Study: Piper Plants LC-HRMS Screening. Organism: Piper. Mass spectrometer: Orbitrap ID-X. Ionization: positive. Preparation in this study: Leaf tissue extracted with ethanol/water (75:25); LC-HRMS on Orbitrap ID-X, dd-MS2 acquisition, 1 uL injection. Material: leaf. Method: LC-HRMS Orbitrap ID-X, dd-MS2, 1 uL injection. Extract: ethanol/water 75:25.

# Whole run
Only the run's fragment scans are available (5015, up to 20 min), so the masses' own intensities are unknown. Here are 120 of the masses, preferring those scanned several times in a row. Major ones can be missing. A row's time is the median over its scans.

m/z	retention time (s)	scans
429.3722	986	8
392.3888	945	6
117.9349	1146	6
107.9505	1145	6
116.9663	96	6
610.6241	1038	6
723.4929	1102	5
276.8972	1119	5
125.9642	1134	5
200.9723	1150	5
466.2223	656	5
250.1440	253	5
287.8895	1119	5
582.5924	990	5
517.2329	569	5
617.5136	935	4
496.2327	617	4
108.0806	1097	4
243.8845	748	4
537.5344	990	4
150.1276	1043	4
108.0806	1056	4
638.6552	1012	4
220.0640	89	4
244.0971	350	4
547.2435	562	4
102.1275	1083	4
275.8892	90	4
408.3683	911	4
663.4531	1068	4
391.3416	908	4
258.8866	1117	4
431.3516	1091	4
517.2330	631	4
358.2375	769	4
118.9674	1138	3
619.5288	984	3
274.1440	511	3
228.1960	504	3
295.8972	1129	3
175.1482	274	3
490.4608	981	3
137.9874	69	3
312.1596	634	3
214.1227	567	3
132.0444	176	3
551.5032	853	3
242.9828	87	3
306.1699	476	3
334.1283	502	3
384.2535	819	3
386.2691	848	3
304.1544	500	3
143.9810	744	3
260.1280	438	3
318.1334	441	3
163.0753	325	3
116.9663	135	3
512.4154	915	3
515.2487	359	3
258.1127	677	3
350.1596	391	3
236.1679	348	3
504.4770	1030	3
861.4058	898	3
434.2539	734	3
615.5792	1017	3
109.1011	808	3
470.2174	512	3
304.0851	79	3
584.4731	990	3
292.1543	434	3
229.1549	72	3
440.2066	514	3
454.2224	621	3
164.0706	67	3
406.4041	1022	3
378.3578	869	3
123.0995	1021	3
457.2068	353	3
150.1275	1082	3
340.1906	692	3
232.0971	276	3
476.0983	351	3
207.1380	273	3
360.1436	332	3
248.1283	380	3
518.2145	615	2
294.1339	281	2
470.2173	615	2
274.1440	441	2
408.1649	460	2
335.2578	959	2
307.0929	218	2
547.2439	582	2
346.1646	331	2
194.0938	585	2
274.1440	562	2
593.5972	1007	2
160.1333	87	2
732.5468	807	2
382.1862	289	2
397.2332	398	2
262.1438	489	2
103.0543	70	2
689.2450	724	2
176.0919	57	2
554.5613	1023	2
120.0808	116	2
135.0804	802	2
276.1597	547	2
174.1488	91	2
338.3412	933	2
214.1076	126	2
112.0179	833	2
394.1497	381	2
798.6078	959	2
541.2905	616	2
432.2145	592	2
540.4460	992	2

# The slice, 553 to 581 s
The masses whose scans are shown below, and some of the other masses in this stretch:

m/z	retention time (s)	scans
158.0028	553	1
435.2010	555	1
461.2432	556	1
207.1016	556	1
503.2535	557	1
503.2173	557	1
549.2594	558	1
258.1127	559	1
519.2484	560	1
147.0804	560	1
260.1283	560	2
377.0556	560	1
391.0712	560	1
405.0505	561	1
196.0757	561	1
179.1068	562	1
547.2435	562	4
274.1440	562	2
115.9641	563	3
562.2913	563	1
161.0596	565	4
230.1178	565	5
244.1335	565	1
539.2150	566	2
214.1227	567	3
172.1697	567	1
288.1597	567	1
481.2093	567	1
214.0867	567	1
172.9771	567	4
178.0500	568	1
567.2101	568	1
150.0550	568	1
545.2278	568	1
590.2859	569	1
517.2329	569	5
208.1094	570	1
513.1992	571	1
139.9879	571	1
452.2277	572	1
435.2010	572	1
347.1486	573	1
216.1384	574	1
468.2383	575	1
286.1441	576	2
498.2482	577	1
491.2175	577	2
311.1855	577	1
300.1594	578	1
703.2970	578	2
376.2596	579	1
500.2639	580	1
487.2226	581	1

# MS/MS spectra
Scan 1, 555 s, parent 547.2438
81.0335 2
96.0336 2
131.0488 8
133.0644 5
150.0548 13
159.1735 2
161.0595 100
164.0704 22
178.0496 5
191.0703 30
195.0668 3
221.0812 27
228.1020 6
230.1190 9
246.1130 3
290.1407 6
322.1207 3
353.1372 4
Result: Ranked ion formulas (unconfirmed): C23H39N4O9S+, score 0.10.

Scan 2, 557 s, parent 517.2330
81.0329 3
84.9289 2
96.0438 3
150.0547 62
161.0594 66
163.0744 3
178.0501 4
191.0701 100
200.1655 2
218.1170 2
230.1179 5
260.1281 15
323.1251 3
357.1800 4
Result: Ion formula probably C30H33N2O6+. Confidence 0.74.
Assigned peaks:
- 150.0547 C8H8NO2+
- 161.0594 C10H9O2+
- 191.0701 C11H11O3+
- 230.1179 C14H16NO2+
- 260.1281 C15H18NO3+

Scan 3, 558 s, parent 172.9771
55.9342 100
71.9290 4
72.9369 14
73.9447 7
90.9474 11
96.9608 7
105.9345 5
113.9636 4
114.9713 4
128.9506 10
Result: Reads as inorganic or metal-containing ion. Confidence 0.80.

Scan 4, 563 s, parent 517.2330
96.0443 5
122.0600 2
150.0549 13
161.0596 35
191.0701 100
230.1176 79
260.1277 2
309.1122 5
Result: Ion formula probably C30H33N2O6+. Confidence 0.74.
Assigned peaks:
- 96.0443 C5H6NO+
- 150.0549 C8H8NO2+
- 161.0596 C10H9O2+
- 191.0701 C11H11O3+
- 230.1176 C14H16NO2+
- 309.1122 C19H17O4+

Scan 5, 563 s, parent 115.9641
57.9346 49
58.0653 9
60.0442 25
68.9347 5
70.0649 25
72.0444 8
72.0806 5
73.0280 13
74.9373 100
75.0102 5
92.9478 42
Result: Likely nickel adduct ion: NiC2H4NO+. Confidence 0.86.

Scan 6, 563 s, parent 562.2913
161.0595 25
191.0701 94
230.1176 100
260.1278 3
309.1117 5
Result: Ranked ion formulas (unconfirmed): C32H40N3O6+, score 0.44.

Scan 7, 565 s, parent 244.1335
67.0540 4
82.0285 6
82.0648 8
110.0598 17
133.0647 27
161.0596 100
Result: Level 3: related to the [M+H]+ ion of Piperlotine A, COc1ccc(C=CC(=O)N2CCCC2)cc1, with +C (+12.0000 Da). Ion C15H18NO2+, neutral C15H17NO2. Treat the relationship as a lead only.
Assigned peaks:
- 67.0540 C5H7+
- 82.0648 C5H8N+
- 110.0598 C6H8NO+
- 133.0647 C9H9O+
- 161.0596 C10H9O2+ loss of C5H9N

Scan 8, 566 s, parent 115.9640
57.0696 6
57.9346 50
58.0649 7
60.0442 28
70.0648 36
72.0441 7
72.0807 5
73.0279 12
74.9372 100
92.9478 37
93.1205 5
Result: Likely nickel adduct ion: NiC2H4NO+. Confidence 0.86.

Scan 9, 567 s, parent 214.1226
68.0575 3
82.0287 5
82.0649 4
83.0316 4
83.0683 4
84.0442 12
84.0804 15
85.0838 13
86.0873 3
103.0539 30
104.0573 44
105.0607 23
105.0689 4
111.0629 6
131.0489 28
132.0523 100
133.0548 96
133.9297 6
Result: Ion formula probably C14H16NO+. Some main peaks are unassigned, so the spectrum may be mixed.

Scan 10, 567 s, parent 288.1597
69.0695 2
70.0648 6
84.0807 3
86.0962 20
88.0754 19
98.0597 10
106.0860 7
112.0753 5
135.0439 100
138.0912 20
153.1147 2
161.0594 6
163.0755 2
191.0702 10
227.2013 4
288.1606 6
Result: Neutral formula C17H21NO3 ([M+H]+); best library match Piperanine, SMILES O=C(C=CCCc1ccc2c(c1)OCO2)N1CCCCC1. No standard was run, so an isomer is possible.
Assigned peaks:
- 86.0962 C5H12N+ from *N1CCCCC1
- 88.0754 C4H10NO+
- 106.0860 C4H12NO2+
- 112.0753 C6H10NO+ from *C(=O)N1CCCCC1
- 135.0439 C8H7O2+ methylenedioxybenzyl or methoxybenzoyl
- 138.0912 C8H12NO+ from *C=CC(=O)N1CCCCC1
- 161.0594 C10H9O2+
- 288.1606 C17H22NO3+ (precursor)

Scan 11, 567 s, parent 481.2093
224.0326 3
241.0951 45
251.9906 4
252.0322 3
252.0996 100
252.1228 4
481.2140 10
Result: Likely formula C14H15NO2 ([2M+Na]+, ion C28H30N2NaO4+). Confidence 0.90. Likely class: Cinnamic acids and derivatives. Another ion of the same compound would help confirm this.
Assigned peaks:
- 241.0951 C12H14N2NaO2+
- 252.0996 C14H15NNaO2+
- 252.1228 C13H18NO4+
- 481.2140 C28H30N2NaO4+ (precursor)

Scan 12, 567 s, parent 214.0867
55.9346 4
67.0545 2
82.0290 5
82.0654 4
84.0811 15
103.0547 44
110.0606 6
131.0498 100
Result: Ion formula probably C13H12NO2+. A better scan would help confirm this. Confidence 0.64.
Assigned peaks:
- 82.0290 C4H4NO+
- 82.0654 C5H8N+
- 103.0547 C8H7+
- 110.0606 C6H8NO+
- 131.0498 C9H7O+ loss of C4H5NO

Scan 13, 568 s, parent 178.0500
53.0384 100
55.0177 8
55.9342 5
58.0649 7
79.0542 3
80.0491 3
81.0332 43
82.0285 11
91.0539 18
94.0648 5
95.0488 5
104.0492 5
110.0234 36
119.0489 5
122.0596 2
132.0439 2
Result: The ion is C9H8NO3+. Confidence 1.00.
Assigned peaks:
- 53.0384 C4H5+
- 55.0177 C3H3O+
- 81.0332 C5H5O+ loss of C4H3NO2
- 82.0285 C4H4NO+ loss of C5H4O2
- 91.0539 C7H7+ loss of C2HNO3
- 94.0648 C6H8N+ loss of C3O3
- 95.0488 C6H7O+ loss of C3HNO2
- 104.0492 C7H6N+ loss of C2H2O3
- 110.0234 C5H4NO2+ loss of C4H4O
- 119.0489 C8H7O+ loss of CHNO2

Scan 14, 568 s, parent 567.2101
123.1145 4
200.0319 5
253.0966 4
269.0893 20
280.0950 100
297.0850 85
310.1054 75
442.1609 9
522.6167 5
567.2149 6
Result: Ranked ion formulas (unconfirmed): C31H32N2NaO7+, score 0.28.

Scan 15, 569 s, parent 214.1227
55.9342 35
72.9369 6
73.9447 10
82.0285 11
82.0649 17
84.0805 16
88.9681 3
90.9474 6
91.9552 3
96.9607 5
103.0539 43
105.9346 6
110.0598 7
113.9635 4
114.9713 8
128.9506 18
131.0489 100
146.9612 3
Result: Likely formula C14H15NO ([M+H]+, ion C14H16NO+). Confidence 0.98.
Assigned peaks:
- 82.0285 C4H4NO+
- 82.0649 C5H8N+
- 84.0805 C5H10N+
- 103.0539 C8H7+
- 110.0598 C6H8NO+
- 131.0489 C9H7O+ loss of C5H9N
Chance of each structure for C14H15NO [M+H]+:
- 1-(3,4-dihydro-2H-pyridin-1-yl)-3-phenylprop-2-en-1-one, O=C(C=Cc1ccccc1)N1C=CCCC1, p=26%
- not listed, p=74%

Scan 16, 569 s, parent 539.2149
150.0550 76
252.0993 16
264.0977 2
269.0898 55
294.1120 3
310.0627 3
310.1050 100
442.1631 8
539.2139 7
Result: Ion formula probably C30H32N2NaO6+. Another ion of the same compound would help confirm this. Confidence 0.54.
Assigned peaks:
- 150.0550 C8H8NO2+
- 252.0993 C14H15NNaO2+
- 269.0898 C13H14N2NaO3+
- 310.1050 C16H17NNaO4+
- 539.2139 C30H32N2NaO6+ (precursor)

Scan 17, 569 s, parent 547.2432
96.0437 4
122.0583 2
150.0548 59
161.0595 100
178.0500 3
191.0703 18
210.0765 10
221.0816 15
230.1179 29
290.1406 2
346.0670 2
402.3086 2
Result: Ranked ion formulas (unconfirmed): C23H39N4O9S+, score 0.09.

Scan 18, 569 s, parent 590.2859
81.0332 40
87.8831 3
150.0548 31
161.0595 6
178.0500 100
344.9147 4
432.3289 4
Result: Ion formula probably C33H40N3O7+. Confidence 0.82.
Assigned peaks:
- 81.0332 C5H5O+
- 150.0548 C8H8NO2+
- 161.0595 C10H9O2+
- 178.0500 C9H8NO3+

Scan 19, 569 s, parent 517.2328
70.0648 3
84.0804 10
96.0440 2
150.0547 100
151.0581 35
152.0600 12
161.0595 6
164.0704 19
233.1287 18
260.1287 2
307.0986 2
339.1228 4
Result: Ion formula probably C30H33N2O6+. A better scan would help confirm this. Confidence 0.71.
Assigned peaks:
- 84.0804 C5H10N+
- 150.0547 C8H8NO2+
- 161.0595 C10H9O2+
- 164.0704 C9H10NO2+
- 233.1287 C13H17N2O2+

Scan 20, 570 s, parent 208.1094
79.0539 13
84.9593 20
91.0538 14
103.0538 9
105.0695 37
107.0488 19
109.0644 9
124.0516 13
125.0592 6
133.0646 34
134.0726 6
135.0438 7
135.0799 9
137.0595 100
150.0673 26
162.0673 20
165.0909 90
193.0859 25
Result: C12H16O3, [M]+: alpha-Asarone or an isomer (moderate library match). c1(OC)cc(OC)c(OC)cc1C=CC.
Assigned peaks:
- 79.0539 C6H7+
- 91.0538 C7H7+
- 103.0538 C8H7+
- 105.0695 C8H9+
- 107.0488 C7H7O+
- 109.0644 C7H9O+ loss of C5H7O2
- 124.0516 C7H8O2+•
- 133.0646 C9H9O+ loss of C3H7O2
- 135.0438 C8H7O2+ loss of C4H9O
- 135.0799 C9H11O+ loss of C3H5O2
- 137.0595 C8H9O2+ loss of C4H7O
- 150.0673 C9H10O2+•
- 162.0673 C10H10O2+•
- 165.0909 C10H13O2+ loss of C2H3O
- 193.0859 C11H13O3+ loss of CH3

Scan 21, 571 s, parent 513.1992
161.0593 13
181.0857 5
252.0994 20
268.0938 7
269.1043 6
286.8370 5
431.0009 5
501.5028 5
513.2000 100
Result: Ion formula probably C28H30N2NaO6+. Another ion of the same compound would help confirm this. Confidence 0.87.
Assigned peaks:
- 161.0593 C10H9O2+
- 181.0857 C10H13O3+
- 252.0994 C14H15NNaO2+
- 268.0938 C14H15NNaO3+
- 269.1043 C17H14N2Na+
- 513.2000 C28H30N2NaO6+ (precursor)

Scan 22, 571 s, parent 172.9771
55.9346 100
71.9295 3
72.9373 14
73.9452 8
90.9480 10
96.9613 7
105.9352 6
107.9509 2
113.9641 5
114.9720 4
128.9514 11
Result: Reads as inorganic or metal-containing ion. Confidence 0.80.

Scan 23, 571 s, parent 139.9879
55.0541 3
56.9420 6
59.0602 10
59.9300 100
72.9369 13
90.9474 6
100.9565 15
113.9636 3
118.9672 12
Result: Reads as inorganic or metal-containing ion. Confidence 0.80.

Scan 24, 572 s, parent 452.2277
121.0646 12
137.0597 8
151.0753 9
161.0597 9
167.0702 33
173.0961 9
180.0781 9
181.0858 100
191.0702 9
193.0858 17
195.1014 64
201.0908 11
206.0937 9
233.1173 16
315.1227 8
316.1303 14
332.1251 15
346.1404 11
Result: Likely formula C23H30O8 ([M+NH4]+, ion C23H34NO8+). Confidence 0.97.
Assigned peaks:
- 121.0646 C8H9O+
- 137.0597 C8H9O2+
- 151.0753 C9H11O2+
- 161.0597 C10H9O2+
- 167.0702 C9H11O3+
- 173.0961 C12H13O+
- 181.0858 C10H13O3+
- 191.0702 C11H11O3+
- 193.0858 C11H13O3+
- 195.1014 C11H15O3+
- 201.0908 C13H13O2+
- 233.1173 C14H17O3+
- 316.1303 C18H20O5+•
- 332.1251 C18H20O6+•
- 346.1404 C19H22O6+•

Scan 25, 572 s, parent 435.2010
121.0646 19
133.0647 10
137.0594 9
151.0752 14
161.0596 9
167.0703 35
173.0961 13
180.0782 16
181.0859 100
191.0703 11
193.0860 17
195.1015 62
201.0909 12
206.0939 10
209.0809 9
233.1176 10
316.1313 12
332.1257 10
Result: Elutes with scan 24, and the two masses fit one molecule, C23H30O8, as [M+NH4]+ there and [M+H]+ here. The ion is then C23H31O8+.
Assigned peaks:
- 121.0646 C8H9O+
- 133.0647 C9H9O+
- 137.0594 C8H9O2+
- 151.0752 C9H11O2+
- 161.0596 C10H9O2+
- 167.0703 C9H11O3+
- 173.0961 C12H13O+
- 180.0782 C10H12O3+•
- 181.0859 C10H13O3+
- 191.0703 C11H11O3+
- 193.0860 C11H13O3+
- 195.1015 C11H15O3+
- 201.0909 C13H13O2+
- 209.0809 C11H13O4+
- 233.1176 C14H17O3+
- 332.1257 C18H20O6+•

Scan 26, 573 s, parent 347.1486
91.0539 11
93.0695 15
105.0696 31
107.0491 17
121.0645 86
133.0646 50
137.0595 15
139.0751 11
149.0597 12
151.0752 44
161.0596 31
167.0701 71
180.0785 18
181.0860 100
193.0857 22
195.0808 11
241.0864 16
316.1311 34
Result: Tentatively COc1cc(C=Cc2cc(OC)c(OC)c(OC)c2)cc(OC)c1O or a related isomer (C19H22O6, [M+H]+). Confidence 0.50.
Assigned peaks:
- 91.0539 C7H7+
- 93.0695 C7H9+
- 105.0696 C8H9+
- 107.0491 C7H7O+
- 121.0645 C8H9O+
- 133.0646 C9H9O+
- 137.0595 C8H9O2+
- 139.0751 C8H11O2+
- 149.0597 C9H9O2+
- 151.0752 C9H11O2+
- 161.0596 C10H9O2+
- 167.0701 C9H11O3+
- 180.0785 C10H12O3+•
- 181.0860 C10H13O3+
- 193.0857 C11H13O3+
- 195.0808 C14H11O+
- 241.0864 C15H13O3+
- 316.1311 C18H20O5+•

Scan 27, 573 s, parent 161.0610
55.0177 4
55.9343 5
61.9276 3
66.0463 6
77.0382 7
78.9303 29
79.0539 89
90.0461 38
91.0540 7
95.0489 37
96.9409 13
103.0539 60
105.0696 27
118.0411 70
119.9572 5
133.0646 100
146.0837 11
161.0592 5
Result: Fragments with one fitting formula: 105.0696 C8H9+, 103.0539 C8H7+, 95.0489 C6H7O+, 91.0540 C7H7+, 79.0539 C6H7+, 77.0382 C6H5+.

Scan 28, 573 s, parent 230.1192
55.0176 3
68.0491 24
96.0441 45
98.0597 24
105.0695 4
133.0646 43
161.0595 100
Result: Fragments with one fitting formula: 98.0597 C5H8NO+, 96.0441 C5H6NO+, 68.0491 C4H6N+.

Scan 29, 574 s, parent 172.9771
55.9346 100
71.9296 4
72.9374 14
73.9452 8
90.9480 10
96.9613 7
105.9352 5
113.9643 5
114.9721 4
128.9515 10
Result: Reads as inorganic or metal-containing ion. Confidence 0.80.

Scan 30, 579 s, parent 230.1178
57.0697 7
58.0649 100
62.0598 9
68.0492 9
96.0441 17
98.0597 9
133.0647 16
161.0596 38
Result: The ion is C14H16NO2+. May be an in-source fragment. Confidence 0.99.
Assigned peaks:
- 57.0697 C4H9+
- 58.0649 C3H8N+
- 62.0598 C2H8NO+
- 68.0492 C4H6N+
- 96.0441 C5H6NO+
- 98.0597 C5H8NO+
- 133.0647 C9H9O+ loss of C5H7NO
- 161.0596 C10H9O2+ loss of C4H7N

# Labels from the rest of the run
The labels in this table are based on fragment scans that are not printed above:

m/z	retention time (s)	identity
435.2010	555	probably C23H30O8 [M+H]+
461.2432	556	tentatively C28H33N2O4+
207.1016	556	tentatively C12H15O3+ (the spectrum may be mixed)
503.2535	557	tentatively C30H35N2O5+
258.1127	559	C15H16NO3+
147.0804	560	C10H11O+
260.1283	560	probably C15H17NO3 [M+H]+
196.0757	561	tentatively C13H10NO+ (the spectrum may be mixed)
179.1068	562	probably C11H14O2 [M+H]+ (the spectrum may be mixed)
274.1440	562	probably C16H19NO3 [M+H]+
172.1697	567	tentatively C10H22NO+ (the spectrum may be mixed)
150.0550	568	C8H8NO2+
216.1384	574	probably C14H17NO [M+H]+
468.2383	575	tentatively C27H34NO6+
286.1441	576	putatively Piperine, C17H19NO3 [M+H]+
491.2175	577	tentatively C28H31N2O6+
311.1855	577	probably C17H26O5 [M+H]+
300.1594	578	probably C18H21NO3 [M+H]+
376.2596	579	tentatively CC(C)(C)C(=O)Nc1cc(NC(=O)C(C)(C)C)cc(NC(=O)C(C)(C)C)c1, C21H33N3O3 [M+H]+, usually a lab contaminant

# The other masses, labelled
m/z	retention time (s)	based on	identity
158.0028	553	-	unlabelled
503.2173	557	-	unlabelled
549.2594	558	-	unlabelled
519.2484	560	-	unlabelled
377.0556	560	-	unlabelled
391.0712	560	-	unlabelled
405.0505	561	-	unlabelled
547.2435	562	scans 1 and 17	unlabelled
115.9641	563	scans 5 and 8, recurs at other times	probably a nickel adduct ion (perhaps background, or a peak's tail)
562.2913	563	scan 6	unlabelled
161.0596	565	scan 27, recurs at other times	unlabelled (perhaps background, or a peak's tail)
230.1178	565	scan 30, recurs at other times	C14H16NO2+ (perhaps background, or a peak's tail)
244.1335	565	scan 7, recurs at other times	probably C15H17NO2 [M+H]+ (perhaps background, or a peak's tail)
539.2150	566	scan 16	tentatively C30H32N2NaO6+
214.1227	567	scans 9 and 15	probably C14H15NO [M+H]+
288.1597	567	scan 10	putatively Piperanine, C17H21NO3 [M+H]+
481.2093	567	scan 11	probably C14H15NO2 [2M+Na]+
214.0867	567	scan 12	tentatively C13H12NO2+
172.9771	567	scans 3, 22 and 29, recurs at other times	probably an inorganic or metal-containing ion (perhaps background, or a peak's tail)
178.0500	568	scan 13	C9H8NO3+
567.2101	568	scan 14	unlabelled
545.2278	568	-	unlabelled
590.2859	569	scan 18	tentatively C33H40N3O7+
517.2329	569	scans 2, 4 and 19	tentatively C30H33N2O6+
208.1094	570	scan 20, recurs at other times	tentatively alpha-Asarone or an isomer, C12H16O3 [M]+ (perhaps background, or a peak's tail)
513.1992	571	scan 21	tentatively C28H30N2NaO6+
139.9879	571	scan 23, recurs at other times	probably an inorganic or metal-containing ion (perhaps background, or a peak's tail)
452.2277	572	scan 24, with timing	probably [M+NH4]+ of the molecule that gives 435.2010 (C23H30O8)
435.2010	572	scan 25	probably C23H30O8 [M+H]+
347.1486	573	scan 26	tentatively COc1cc(C=Cc2cc(OC)c(OC)c(OC)c2)cc(OC)c1O or an isomer, C19H22O6 [M+H]+
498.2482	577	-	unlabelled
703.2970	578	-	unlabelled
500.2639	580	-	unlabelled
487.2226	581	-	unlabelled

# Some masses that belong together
- At 572 s, 2 masses probably come from one molecule, C23H30O8: 435.2010 [M+H]+ and 452.2277 [M+NH4]+.